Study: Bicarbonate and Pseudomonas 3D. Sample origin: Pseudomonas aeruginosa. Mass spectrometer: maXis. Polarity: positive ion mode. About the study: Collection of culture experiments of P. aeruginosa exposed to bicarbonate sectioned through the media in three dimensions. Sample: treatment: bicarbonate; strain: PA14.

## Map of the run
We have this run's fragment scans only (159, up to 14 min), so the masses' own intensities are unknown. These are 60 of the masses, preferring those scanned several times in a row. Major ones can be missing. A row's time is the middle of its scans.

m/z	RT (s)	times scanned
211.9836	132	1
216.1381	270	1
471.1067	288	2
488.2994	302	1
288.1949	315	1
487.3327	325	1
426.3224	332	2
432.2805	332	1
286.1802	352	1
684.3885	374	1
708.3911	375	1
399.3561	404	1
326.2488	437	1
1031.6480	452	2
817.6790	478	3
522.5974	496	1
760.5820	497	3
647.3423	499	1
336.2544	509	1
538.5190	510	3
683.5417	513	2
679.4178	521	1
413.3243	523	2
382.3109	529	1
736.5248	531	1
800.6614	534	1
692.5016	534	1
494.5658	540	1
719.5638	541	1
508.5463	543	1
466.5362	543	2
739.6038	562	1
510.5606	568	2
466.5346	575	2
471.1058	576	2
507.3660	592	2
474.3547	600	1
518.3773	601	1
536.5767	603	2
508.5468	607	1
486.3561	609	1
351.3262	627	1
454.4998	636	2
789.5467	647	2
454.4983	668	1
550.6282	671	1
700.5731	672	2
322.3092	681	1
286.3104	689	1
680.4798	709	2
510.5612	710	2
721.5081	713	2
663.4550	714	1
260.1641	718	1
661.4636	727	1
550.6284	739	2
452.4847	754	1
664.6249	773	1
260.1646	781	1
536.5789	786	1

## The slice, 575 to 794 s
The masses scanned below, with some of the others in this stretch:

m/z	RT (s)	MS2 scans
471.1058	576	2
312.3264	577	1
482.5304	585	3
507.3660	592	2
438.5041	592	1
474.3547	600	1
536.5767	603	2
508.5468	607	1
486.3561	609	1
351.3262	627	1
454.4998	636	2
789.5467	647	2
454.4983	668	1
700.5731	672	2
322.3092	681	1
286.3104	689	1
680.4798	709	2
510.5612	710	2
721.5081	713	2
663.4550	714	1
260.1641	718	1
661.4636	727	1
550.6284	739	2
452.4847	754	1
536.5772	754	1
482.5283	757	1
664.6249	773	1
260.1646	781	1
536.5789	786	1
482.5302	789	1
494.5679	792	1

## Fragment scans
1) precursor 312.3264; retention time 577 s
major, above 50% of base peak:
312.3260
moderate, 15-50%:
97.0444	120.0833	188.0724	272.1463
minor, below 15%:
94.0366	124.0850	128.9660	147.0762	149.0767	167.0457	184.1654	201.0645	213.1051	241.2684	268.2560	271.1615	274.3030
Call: Ion formula probably C20H42NO+. This spectrum alone may not be enough to confirm it. Much of the strong signal is not assigned to this ion.

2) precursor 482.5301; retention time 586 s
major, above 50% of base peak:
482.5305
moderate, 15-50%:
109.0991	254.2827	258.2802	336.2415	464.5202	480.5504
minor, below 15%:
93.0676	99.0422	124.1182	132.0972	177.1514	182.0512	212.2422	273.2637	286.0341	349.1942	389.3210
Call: Ion formula probably C32H68NO+. This scan alone may not settle the call.

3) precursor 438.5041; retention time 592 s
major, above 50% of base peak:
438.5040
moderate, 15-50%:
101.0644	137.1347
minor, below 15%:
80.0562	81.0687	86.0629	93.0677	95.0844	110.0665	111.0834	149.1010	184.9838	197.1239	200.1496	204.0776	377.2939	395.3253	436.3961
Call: Ion formula probably C30H64N+. This scan alone may not settle the call. Much of the strong signal is not assigned to this ion.

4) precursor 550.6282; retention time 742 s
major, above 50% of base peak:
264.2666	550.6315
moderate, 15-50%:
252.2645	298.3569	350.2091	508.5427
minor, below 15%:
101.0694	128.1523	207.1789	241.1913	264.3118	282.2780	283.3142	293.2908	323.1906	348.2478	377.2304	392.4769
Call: Ion formula probably C38H80N+. Much of the strong signal is not assigned to this ion.

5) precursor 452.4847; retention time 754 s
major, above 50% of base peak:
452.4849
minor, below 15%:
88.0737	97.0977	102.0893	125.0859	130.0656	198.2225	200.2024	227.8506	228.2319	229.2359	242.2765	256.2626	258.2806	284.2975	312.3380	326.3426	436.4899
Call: Ion formula probably C30H62NO+. This scan alone may not settle the call.

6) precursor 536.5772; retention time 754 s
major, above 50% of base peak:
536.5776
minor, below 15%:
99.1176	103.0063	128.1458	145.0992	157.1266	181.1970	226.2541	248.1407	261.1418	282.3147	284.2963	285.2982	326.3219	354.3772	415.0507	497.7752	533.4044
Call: Ion formula probably C36H74NO+. This scan alone may not settle the call.

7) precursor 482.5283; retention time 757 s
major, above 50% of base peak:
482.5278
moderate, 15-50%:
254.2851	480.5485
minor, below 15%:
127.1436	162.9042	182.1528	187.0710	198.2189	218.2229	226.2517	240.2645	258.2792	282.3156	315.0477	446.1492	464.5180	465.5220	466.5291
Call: The ion is C32H68NO+. This scan alone may not settle the call.

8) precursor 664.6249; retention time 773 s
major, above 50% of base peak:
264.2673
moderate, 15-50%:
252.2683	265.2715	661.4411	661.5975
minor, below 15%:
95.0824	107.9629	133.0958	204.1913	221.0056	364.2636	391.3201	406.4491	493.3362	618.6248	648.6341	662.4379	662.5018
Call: Ion formula probably C42H82NO4+.

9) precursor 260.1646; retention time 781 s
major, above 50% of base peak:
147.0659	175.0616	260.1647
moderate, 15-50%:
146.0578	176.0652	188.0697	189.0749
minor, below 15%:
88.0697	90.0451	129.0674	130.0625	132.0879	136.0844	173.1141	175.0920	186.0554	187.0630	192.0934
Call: Likely 2-heptyl-3-hydroxy-4(1H)-Quinolone, CCCCCCCc1nc2ccccc2c(O)c1O or a close isomer (C16H21NO2, [M+H]+).

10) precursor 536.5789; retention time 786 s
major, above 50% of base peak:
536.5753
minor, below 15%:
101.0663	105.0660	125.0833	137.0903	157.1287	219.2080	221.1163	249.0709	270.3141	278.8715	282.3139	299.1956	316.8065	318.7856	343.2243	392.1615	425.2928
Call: Ion formula probably C36H74NO+. This scan alone may not settle the call.

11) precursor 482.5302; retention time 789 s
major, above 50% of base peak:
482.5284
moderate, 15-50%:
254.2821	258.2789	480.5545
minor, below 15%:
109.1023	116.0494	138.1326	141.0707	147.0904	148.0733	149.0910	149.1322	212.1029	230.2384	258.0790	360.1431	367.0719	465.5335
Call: Ion formula probably C32H68NO+. This scan alone may not settle the call.

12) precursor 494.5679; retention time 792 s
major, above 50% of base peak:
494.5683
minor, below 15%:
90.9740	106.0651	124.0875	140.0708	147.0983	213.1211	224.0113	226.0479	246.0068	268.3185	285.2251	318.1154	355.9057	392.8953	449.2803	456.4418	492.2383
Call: Ion formula probably C34H72N+. This scan alone may not settle the call.

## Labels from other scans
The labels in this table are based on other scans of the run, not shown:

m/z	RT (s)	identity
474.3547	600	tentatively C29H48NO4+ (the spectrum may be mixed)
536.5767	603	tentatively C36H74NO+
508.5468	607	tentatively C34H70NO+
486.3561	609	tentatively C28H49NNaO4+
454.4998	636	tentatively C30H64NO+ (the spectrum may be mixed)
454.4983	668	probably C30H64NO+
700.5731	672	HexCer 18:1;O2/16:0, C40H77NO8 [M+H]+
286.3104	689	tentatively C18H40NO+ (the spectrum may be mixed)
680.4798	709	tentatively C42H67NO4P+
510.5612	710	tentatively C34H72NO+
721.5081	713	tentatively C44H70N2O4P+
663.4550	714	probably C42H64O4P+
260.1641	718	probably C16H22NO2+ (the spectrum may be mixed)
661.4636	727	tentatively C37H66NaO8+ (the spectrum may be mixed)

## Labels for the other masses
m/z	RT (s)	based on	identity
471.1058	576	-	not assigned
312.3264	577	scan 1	tentatively C20H42NO+ (the spectrum may be mixed)
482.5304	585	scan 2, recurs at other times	tentatively C32H68NO+ (perhaps background, or a peak's tail)
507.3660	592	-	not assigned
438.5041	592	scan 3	tentatively C30H64N+ (the spectrum may be mixed)
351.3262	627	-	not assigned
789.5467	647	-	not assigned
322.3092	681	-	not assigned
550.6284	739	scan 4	tentatively C38H80N+ (the spectrum may be mixed)
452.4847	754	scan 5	tentatively C30H62NO+
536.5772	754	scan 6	tentatively C36H74NO+
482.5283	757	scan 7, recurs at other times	probably C32H68NO+ (perhaps background, or a peak's tail)
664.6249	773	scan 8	tentatively C42H82NO4+
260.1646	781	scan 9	likely 2-heptyl-3-hydroxy-4(1H)-Quinolone or an isomer, C16H21NO2 [M+H]+
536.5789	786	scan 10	tentatively C36H74NO+
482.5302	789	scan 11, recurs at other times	tentatively C32H68NO+ (perhaps background, or a peak's tail)
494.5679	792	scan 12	tentatively C34H72N+